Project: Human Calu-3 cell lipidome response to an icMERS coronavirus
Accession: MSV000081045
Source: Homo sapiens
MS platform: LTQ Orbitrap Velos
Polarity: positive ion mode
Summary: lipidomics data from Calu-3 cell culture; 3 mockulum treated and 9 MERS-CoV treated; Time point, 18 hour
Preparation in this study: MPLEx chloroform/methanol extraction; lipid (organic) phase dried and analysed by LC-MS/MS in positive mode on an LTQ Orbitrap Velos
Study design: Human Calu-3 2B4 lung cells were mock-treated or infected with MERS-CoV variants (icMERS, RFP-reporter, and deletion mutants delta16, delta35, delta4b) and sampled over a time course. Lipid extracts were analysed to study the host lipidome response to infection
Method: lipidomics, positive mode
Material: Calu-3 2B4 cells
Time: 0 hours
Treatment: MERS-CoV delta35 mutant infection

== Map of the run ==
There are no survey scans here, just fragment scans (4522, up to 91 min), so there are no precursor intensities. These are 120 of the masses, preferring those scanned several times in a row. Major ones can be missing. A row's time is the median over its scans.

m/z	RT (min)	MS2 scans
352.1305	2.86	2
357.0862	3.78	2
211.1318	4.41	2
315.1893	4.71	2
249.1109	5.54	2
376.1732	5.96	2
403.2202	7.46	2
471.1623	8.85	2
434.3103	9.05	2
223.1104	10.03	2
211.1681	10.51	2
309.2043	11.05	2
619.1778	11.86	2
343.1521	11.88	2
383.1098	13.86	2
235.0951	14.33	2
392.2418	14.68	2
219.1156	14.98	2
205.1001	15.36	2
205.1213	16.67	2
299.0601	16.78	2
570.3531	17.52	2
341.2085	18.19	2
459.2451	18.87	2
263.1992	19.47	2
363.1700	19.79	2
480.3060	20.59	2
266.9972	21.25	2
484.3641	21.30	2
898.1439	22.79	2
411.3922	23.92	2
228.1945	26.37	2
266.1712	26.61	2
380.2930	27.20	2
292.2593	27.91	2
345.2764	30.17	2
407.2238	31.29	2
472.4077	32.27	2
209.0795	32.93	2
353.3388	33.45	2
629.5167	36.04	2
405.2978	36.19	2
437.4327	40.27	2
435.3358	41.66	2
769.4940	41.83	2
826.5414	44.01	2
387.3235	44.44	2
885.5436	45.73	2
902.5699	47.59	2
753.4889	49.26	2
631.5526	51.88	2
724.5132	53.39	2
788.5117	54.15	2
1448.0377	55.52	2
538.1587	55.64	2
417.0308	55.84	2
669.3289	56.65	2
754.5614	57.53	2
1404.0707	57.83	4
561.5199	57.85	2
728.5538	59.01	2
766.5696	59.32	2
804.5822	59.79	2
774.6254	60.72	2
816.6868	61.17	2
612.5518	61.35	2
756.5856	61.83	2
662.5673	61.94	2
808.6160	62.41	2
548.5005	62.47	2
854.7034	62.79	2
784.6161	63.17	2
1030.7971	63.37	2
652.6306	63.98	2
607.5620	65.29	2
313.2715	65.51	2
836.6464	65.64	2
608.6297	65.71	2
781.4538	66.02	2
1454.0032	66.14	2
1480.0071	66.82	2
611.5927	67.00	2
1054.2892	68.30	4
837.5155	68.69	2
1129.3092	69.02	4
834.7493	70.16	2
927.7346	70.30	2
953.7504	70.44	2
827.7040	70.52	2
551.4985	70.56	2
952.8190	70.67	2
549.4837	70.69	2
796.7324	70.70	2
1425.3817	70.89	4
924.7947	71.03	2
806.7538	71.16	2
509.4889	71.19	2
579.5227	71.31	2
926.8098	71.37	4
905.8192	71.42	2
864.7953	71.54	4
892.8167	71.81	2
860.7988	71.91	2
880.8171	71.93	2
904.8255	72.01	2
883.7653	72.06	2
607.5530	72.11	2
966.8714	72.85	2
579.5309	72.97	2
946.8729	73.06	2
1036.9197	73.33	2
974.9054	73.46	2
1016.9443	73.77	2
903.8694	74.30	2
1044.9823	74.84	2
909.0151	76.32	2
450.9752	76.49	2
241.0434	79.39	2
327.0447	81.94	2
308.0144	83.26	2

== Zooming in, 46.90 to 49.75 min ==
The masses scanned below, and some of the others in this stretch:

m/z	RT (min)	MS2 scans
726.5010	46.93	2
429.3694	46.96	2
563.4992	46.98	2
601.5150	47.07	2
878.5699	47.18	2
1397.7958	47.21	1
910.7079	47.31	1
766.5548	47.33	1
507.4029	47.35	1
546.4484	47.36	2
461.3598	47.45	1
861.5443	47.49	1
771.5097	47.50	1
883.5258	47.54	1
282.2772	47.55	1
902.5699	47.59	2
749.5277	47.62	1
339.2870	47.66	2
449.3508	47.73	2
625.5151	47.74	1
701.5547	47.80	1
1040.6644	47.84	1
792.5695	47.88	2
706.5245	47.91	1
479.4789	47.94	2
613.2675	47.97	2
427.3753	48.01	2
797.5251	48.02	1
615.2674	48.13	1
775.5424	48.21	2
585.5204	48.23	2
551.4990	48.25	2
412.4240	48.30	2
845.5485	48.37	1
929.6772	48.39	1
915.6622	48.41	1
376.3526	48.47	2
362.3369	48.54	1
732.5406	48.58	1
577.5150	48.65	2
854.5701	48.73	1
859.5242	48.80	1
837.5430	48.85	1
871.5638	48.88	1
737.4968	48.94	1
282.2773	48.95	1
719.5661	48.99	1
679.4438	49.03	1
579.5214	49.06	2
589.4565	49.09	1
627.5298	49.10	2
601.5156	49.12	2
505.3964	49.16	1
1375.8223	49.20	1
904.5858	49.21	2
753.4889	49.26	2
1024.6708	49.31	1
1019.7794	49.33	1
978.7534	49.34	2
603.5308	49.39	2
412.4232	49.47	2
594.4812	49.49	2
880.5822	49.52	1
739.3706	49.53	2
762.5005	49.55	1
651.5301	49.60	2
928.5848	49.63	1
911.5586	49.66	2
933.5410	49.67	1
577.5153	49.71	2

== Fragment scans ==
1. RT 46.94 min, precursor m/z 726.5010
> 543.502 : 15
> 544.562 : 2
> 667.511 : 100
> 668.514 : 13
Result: Tentative composition C38H74NNaO8P+. This scan alone may not settle the call.

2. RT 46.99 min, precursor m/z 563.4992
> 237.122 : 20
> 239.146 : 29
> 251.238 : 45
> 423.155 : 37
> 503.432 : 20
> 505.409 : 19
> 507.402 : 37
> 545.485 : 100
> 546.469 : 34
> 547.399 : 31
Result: Tentative composition C36H67O4+.

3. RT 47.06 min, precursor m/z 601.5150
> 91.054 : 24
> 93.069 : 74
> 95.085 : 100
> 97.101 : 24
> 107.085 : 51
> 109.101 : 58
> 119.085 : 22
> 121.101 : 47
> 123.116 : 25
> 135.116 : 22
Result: C39H69O4+; most likely C39H70O5 as [M+H-H2O]+. No structure assigned. Confidence 0.96.
Fragment ions: 91.054 C7H7+; 93.069 C7H9+; 95.085 C7H11+; 97.101 C7H13+; 107.085 C8H11+; 109.101 C8H13+; 119.085 C9H11+; 121.101 C9H13+; 123.116 C9H15+; 135.116 C10H15+

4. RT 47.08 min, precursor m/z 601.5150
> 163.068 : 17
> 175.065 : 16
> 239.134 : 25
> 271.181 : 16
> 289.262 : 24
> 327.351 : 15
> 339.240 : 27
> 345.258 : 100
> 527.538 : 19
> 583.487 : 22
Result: Composition C39H69O4+; not identified further. This scan alone may not settle the call. Some main peaks are unassigned, so the spectrum may be mixed.

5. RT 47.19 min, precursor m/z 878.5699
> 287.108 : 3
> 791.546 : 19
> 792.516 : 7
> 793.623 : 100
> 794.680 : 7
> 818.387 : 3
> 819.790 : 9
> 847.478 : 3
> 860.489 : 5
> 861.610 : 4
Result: Tentative composition C45H85NO13P+. This ion alone may not settle the call. Some main peaks are unassigned, so the spectrum may be mixed.

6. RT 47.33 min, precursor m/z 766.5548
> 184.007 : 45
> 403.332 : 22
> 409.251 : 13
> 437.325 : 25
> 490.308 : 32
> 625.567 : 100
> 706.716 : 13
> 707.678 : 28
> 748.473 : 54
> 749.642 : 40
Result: Tentative composition C40H81NO10P+.

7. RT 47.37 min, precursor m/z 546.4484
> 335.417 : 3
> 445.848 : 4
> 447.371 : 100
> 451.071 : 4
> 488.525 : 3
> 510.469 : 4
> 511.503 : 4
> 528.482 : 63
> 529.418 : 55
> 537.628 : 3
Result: Tentative composition C34H60NO4+.

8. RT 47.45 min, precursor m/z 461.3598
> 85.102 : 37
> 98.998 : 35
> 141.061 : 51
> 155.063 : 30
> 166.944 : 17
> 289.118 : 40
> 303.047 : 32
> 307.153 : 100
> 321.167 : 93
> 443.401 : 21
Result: Composition C29H49O4+; not identified further. This scan alone may not settle the call. Some main peaks are unassigned, so the spectrum may be mixed.

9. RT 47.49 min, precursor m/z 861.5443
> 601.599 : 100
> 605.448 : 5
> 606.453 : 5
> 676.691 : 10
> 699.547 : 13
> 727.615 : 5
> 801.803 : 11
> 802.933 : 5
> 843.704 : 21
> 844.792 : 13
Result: Tentative composition C45H82O13P+. This ion alone may not settle the call. Some main peaks are unassigned, so the spectrum may be mixed.

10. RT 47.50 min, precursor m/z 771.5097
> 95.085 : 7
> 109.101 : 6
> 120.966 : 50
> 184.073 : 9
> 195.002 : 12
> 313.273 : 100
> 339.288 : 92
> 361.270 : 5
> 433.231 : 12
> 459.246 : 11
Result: Tentative composition C40H77NaO10P+.
Fragment ions: 95.085 C7H11+; 109.101 C8H13+; 195.002 C3H9NaO6P+; 313.273 C19H37O3+; 339.288 C21H39O3+; 361.270 C21H38NaO3+; 433.231 C19H39NaO7P+; 459.246 C21H41NaO7P+

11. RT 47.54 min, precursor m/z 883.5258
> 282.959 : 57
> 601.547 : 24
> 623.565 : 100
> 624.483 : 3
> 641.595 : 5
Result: C45H81NaO13P+; most likely C45H81O13P as [M+Na]+. No structure assigned. This scan alone may not settle the call. Confidence 0.71.
Fragment ions: 282.959 C8H5NaO8P+

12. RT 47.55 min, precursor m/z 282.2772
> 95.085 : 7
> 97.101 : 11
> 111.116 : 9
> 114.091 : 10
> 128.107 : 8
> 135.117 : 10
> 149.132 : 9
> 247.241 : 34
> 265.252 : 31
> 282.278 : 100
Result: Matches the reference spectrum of FA 18:1 amide: C18H35NO, ion [M+H]+.
Fragment ions: 95.085 C7H11+; 97.101 C7H13+; 111.116 C8H15+; 114.091 C6H12NO+; 128.107 C7H14NO+; 135.117 C10H15+; 149.132 C11H17+; 247.241 C18H31+ loss of H2O + NH3; 265.252 C18H33O+ loss of NH3; 282.278 precursor

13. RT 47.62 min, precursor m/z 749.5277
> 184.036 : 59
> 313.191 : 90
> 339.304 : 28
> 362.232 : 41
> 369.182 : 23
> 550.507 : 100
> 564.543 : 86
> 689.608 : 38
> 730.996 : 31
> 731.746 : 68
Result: Tentative composition C40H78O10P+.

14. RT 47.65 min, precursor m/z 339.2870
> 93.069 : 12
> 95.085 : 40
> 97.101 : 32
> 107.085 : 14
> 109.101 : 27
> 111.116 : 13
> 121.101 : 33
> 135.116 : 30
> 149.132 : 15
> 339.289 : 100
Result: Composition C21H39O3+; not identified further. Confidence 1.00.
Fragment ions: 93.069 C7H9+; 95.085 C7H11+; 97.101 C7H13+; 107.085 C8H11+; 109.101 C8H13+; 111.116 C8H15+; 121.101 C9H13+; 135.116 C10H15+; 149.132 C11H17+; 339.289 precursor

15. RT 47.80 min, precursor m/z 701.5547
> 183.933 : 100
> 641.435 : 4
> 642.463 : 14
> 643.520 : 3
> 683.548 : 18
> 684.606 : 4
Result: Tentative composition C39H78N2O6P+. This scan alone may not settle the call. Some main peaks are unassigned, so the spectrum may be mixed.

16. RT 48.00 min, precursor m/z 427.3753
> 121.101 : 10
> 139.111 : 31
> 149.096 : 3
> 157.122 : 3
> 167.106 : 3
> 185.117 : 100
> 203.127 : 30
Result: C26H51O4+; most likely C26H50O4 as [M+H]+. No structure assigned. Confidence 1.00.
Ranked candidates for C26H50O4 [M+H]+: 22% bis (2ethylhexyl) sebacate, CCCCC(CC)COC(=O)CCCCCCCCC(=O)OCC(CC)CCCC; 9% Dioctyl sebacate, CCCCCCCCOC(=O)CCCCCCCCC(=O)OCCCCCCCC; 69% not listed
Fragment ions: 121.101 C9H13+; 139.111 C9H15O+; 185.117 C10H17O3+; 203.127 C10H19O4+

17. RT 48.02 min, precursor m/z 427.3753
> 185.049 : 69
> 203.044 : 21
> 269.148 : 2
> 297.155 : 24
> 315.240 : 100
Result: Composition C26H51O4+; not identified further. This scan alone may not settle the call. Some main peaks are unassigned, so the spectrum may be mixed.

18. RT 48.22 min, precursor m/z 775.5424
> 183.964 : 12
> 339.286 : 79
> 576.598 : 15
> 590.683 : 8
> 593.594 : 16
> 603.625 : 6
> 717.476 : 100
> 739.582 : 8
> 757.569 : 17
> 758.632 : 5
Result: Tentative composition C42H80O10P+. Some main peaks are unassigned, so the spectrum may be mixed.

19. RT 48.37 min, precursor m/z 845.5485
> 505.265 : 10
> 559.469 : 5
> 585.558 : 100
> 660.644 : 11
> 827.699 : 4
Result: A weak lead: PI 36:2, C45H83O13P, [M+H-H2O]+. Confidence 0.55.
Fragment ions: 559.469 C36H63O4+; 585.558 C40H73O2+

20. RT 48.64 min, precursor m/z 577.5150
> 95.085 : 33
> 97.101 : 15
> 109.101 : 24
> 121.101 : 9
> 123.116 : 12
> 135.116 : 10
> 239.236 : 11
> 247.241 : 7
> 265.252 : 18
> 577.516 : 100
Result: Composition C37H69O4+; not identified further. Confidence 1.00.
Fragment ions: 95.085 C7H11+; 97.101 C7H13+; 109.101 C8H13+; 121.101 C9H13+; 123.116 C9H15+; 135.116 C10H15+; 239.236 C16H31O+; 247.241 C18H31+; 265.252 C18H33O+; 577.516 precursor

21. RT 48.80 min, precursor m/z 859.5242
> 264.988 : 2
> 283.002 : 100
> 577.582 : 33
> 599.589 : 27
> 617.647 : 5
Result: Tentative composition C43H81NaO13P+. This scan alone may not settle the call.

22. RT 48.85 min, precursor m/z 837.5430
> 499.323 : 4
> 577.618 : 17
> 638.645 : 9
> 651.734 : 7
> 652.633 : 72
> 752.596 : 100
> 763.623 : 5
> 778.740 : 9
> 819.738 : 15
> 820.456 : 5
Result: Tentative composition C43H82O13P+. This ion alone may not settle the call. Some main peaks are unassigned, so the spectrum may be mixed.

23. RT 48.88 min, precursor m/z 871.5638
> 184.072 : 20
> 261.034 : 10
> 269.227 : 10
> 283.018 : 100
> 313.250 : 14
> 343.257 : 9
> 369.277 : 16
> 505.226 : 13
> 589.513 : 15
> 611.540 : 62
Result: Formula: undetermined. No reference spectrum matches.

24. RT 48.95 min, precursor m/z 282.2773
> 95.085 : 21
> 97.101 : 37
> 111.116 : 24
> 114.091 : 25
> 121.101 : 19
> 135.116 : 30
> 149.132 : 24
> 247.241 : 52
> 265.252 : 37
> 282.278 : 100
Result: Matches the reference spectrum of FA 18:1 amide: C18H35NO, ion [M+H]+. The chain is known only by its carbons and double bonds.
Fragment ions: 95.085 C7H11+; 97.101 C7H13+; 111.116 C8H15+; 114.091 C6H12NO+; 121.101 C9H13+; 135.116 C10H15+; 149.132 C11H17+; 247.241 C18H31+ loss of H2O + NH3; 265.252 C18H33O+ loss of NH3; 282.278 precursor

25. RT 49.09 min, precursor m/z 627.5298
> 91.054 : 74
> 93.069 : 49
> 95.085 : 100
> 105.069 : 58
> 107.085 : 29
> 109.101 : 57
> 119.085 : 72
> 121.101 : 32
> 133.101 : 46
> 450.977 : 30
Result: C41H71O4+; most likely C41H72O5 as [M+H-H2O]+. No structure assigned. Confidence 0.96.
Fragment ions: 91.054 C7H7+; 93.069 C7H9+; 95.085 C7H11+; 105.069 C8H9+; 107.085 C8H11+; 109.101 C8H13+; 119.085 C9H11+; 121.101 C9H13+; 133.101 C10H13+

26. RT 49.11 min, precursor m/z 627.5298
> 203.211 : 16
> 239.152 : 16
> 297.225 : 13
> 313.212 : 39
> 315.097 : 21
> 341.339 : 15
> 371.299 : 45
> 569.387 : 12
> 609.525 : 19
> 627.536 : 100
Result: Tentative composition C41H71O4+. Some main peaks are unassigned, so the spectrum may be mixed.

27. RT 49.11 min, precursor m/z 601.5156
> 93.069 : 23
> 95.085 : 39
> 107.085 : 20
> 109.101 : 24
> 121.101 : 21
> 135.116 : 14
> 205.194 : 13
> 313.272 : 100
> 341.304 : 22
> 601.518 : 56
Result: Tentative composition C39H69O4+.
Fragment ions: 93.069 C7H9+; 95.085 C7H11+; 107.085 C8H11+; 109.101 C8H13+; 121.101 C9H13+; 135.116 C10H15+; 205.194 C15H25+; 313.272 C19H37O3+; 341.304 C21H41O3+; 601.518 precursor

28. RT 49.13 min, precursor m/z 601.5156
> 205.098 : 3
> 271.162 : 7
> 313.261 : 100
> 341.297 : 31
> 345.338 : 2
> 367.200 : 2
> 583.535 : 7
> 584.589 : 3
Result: Tentative composition C39H69O4+. This scan alone may not settle the call. Some main peaks are unassigned, so the spectrum may be mixed.

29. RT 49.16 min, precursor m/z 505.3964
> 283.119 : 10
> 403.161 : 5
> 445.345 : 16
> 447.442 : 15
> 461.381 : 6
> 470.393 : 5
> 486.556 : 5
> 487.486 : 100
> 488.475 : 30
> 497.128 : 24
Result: Reads as siloxane background ion. This scan alone may not settle the call. Confidence 0.93.

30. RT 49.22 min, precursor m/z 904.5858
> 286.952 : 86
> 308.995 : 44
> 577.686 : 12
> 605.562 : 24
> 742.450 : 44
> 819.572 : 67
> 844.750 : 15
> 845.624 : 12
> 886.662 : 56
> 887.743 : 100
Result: Tentative composition C47H87NO13P+.

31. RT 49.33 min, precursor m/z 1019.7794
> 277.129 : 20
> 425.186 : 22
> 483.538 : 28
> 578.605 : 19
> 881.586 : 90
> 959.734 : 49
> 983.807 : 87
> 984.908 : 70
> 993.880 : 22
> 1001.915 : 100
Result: Tentative composition C59H107N2O11+. This ion alone may not settle the call. Some main peaks are unassigned, so the spectrum may be mixed.

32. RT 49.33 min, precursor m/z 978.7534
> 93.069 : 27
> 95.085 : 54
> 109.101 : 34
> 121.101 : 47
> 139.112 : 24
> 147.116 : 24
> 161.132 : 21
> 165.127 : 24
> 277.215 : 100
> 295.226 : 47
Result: C57H104NO11+; most likely C57H100O11 as [M+NH4]+. No structure assigned. Confidence 0.76.
Fragment ions: 93.069 C7H9+; 95.085 C7H11+; 109.101 C8H13+; 121.101 C9H13+; 139.112 C9H15O+; 147.116 C11H15+; 161.132 C12H17+; 165.127 C11H17O+; 277.215 C18H29O2+; 295.226 C18H31O3+

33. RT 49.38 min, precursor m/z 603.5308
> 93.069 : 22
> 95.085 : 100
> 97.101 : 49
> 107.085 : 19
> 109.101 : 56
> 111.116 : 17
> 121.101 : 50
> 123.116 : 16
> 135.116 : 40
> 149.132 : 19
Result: C39H71O4+; most likely C39H72O5 as [M+H-H2O]+. No structure assigned. Confidence 0.87. Class: Glycerolipids.
Fragment ions: 93.069 C7H9+; 95.085 C7H11+; 97.101 C7H13+; 107.085 C8H11+; 109.101 C8H13+; 111.116 C8H15+; 121.101 C9H13+; 123.116 C9H15+; 135.116 C10H15+; 149.132 C11H17+

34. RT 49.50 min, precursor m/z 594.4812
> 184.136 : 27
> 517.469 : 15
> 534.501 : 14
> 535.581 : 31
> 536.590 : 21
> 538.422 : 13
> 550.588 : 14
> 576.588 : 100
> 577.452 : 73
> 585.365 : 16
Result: Composition C32H69NO6P+; not identified further. This scan alone may not settle the call.

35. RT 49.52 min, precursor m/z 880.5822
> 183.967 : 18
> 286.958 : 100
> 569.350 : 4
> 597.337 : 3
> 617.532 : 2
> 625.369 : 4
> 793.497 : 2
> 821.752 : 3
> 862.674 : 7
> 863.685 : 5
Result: A weak lead: PI 36:2, C45H83O13P, [M+NH4]+. This ion alone may not settle the call. Confidence 0.67.
Fragment ions: 625.369 C30H58O11P+

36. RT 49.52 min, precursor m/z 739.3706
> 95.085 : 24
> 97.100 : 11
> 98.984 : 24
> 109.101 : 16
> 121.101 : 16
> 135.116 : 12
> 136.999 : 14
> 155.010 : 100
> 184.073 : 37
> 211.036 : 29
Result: Fragments with one fitting formula: 135.116 C10H15+, 121.101 C9H13+, 109.101 C8H13+, 97.100 C7H13+, 95.085 C7H11+. Formula: undetermined. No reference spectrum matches.

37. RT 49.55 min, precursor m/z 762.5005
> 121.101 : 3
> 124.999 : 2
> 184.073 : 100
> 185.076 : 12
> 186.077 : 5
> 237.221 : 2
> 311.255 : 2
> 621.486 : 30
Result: Tentative composition C41H74NNaO8P+. Confidence 0.78.

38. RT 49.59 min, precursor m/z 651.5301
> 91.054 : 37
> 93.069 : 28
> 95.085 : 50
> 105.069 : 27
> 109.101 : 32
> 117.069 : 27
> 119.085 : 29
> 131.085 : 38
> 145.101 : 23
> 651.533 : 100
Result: Composition C43H71O4+; not identified further. Confidence 0.97.
Fragment ions: 91.054 C7H7+; 93.069 C7H9+; 95.085 C7H11+; 105.069 C8H9+; 109.101 C8H13+; 117.069 C9H9+; 119.085 C9H11+; 131.085 C10H11+; 145.101 C11H13+; 651.533 precursor

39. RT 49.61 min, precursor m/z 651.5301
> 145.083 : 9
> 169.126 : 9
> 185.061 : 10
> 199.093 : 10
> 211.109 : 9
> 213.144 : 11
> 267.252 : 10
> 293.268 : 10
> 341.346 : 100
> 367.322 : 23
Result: Composition C43H71O4+; not identified further. This scan alone may not settle the call. Some main peaks are unassigned, so the spectrum may be mixed.

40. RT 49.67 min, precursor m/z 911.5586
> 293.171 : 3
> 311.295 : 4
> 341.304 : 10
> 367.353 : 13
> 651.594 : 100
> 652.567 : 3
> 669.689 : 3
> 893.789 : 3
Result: A weak lead: PI 40:6, C49H83O13P, [M+H]+. Confidence 0.69.
Fragment ions: 341.304 C21H41O3+

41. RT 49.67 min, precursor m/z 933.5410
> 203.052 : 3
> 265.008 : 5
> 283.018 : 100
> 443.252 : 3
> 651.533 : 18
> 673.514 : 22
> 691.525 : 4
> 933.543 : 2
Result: Elutes with scan 40, and together they fit one molecule, C49H83O13P, as [M+H]+ there and [M+Na]+ here. [M+Na]+ of PI 40:6, C49H83O13P. Confidence 0.98.
Fragment ions: 265.008 C6H11NaO8P+; 283.018 C6H13NaO9P+; 933.543 precursor

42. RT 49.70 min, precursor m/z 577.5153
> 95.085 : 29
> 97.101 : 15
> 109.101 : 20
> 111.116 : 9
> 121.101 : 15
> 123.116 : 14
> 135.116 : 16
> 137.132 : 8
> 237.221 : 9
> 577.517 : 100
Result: Composition C37H69O4+; not identified further. Confidence 1.00. Class: Glycerolipids.
Fragment ions: 95.085 C7H11+; 97.101 C7H13+; 109.101 C8H13+; 111.116 C8H15+; 121.101 C9H13+; 123.116 C9H15+; 135.116 C10H15+; 137.132 C10H17+; 237.221 C16H29O+; 577.517 precursor

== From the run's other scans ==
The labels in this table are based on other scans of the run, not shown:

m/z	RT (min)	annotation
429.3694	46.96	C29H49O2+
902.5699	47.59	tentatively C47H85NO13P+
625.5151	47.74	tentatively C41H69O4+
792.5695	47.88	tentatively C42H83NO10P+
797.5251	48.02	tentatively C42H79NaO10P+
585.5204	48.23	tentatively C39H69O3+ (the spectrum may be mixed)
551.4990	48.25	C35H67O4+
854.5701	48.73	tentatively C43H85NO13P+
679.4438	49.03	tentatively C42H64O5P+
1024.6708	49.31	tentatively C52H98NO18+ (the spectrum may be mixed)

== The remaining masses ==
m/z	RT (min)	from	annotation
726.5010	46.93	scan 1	tentatively C38H74NNaO8P+
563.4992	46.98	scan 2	tentatively C36H67O4+
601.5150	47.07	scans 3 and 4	probably C39H70O5 [M+H-H2O]+
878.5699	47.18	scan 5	tentatively C45H85NO13P+ (the spectrum may be mixed)
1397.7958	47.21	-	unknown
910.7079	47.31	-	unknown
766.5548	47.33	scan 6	tentatively C40H81NO10P+
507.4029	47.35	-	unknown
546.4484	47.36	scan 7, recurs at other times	tentatively C34H60NO4+ (perhaps background, or a peak's tail)
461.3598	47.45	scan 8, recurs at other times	probably C29H49O4+ (the spectrum may be mixed) (perhaps background, or a peak's tail)
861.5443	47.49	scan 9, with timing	probably [M+H]+ of the molecule that gives 883.5258 (C45H81O13P)
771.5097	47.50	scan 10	tentatively C40H77NaO10P+
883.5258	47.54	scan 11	probably C45H81O13P [M+Na]+
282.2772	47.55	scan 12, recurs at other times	putatively FA 18:1 amide, C18H35NO [M+H]+, usually a lab contaminant (perhaps background, or a peak's tail)
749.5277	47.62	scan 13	tentatively C40H78O10P+
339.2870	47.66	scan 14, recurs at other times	C21H39O3+ (perhaps background, or a peak's tail)
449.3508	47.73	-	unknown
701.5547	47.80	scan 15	tentatively C39H78N2O6P+ (the spectrum may be mixed)
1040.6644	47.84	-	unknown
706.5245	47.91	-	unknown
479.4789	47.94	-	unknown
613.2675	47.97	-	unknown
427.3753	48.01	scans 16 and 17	probably C26H50O4 [M+H]+
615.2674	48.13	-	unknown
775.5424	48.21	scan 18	tentatively C42H80O10P+ (the spectrum may be mixed)
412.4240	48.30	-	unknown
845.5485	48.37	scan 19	tentatively PI 36:2, C45H83O13P [M+H-H2O]+
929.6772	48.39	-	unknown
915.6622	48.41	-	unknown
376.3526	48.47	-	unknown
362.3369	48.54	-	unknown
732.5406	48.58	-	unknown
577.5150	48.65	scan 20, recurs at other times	C37H69O4+ (perhaps background, or a peak's tail)
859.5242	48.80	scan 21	tentatively C43H81NaO13P+
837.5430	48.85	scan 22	tentatively C43H82O13P+ (the spectrum may be mixed)
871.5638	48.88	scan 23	unknown
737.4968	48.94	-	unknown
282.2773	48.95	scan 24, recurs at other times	putatively FA 18:1 amide, C18H35NO [M+H]+, usually a lab contaminant (perhaps background, or a peak's tail)
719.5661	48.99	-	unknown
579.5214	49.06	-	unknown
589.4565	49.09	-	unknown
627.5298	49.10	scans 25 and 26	probably C41H72O5 [M+H-H2O]+
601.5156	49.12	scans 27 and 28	tentatively C39H69O4+
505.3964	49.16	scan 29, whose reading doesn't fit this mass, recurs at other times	unknown (perhaps background, or a peak's tail)
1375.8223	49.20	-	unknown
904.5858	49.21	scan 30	tentatively C47H87NO13P+
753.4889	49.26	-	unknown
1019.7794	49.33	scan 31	tentatively C59H107N2O11+ (the spectrum may be mixed)
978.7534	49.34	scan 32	probably C57H100O11 [M+NH4]+
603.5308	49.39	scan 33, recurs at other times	probably C39H72O5 [M+H-H2O]+ (perhaps background, or a peak's tail)
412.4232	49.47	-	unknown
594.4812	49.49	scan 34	probably C32H69NO6P+
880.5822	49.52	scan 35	tentatively PI 36:2, C45H83O13P [M+NH4]+
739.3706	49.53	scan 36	unknown
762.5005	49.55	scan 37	tentatively C41H74NNaO8P+
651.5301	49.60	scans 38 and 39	C43H71O4+
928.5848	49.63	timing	probably [M+NH4]+ of the molecule that gives 933.5410 (PI 40:6)
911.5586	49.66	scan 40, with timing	probably [M+H]+ of the molecule that gives 933.5410 (PI 40:6)
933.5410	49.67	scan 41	PI 40:6, C49H83O13P [M+Na]+
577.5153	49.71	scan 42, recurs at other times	C37H69O4+ (perhaps background, or a peak's tail)

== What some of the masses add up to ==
- At 47.54 min, 2 masses probably come from one molecule, C45H81O13P: 883.5258 [M+Na]+ and 861.5443 [M+H]+.
- At 49.67 min, 3 masses probably come from one molecule, PI 40:6 (C49H83O13P): 933.5410 [M+Na]+, 911.5586 [M+H]+ and 928.5848 [M+NH4]+.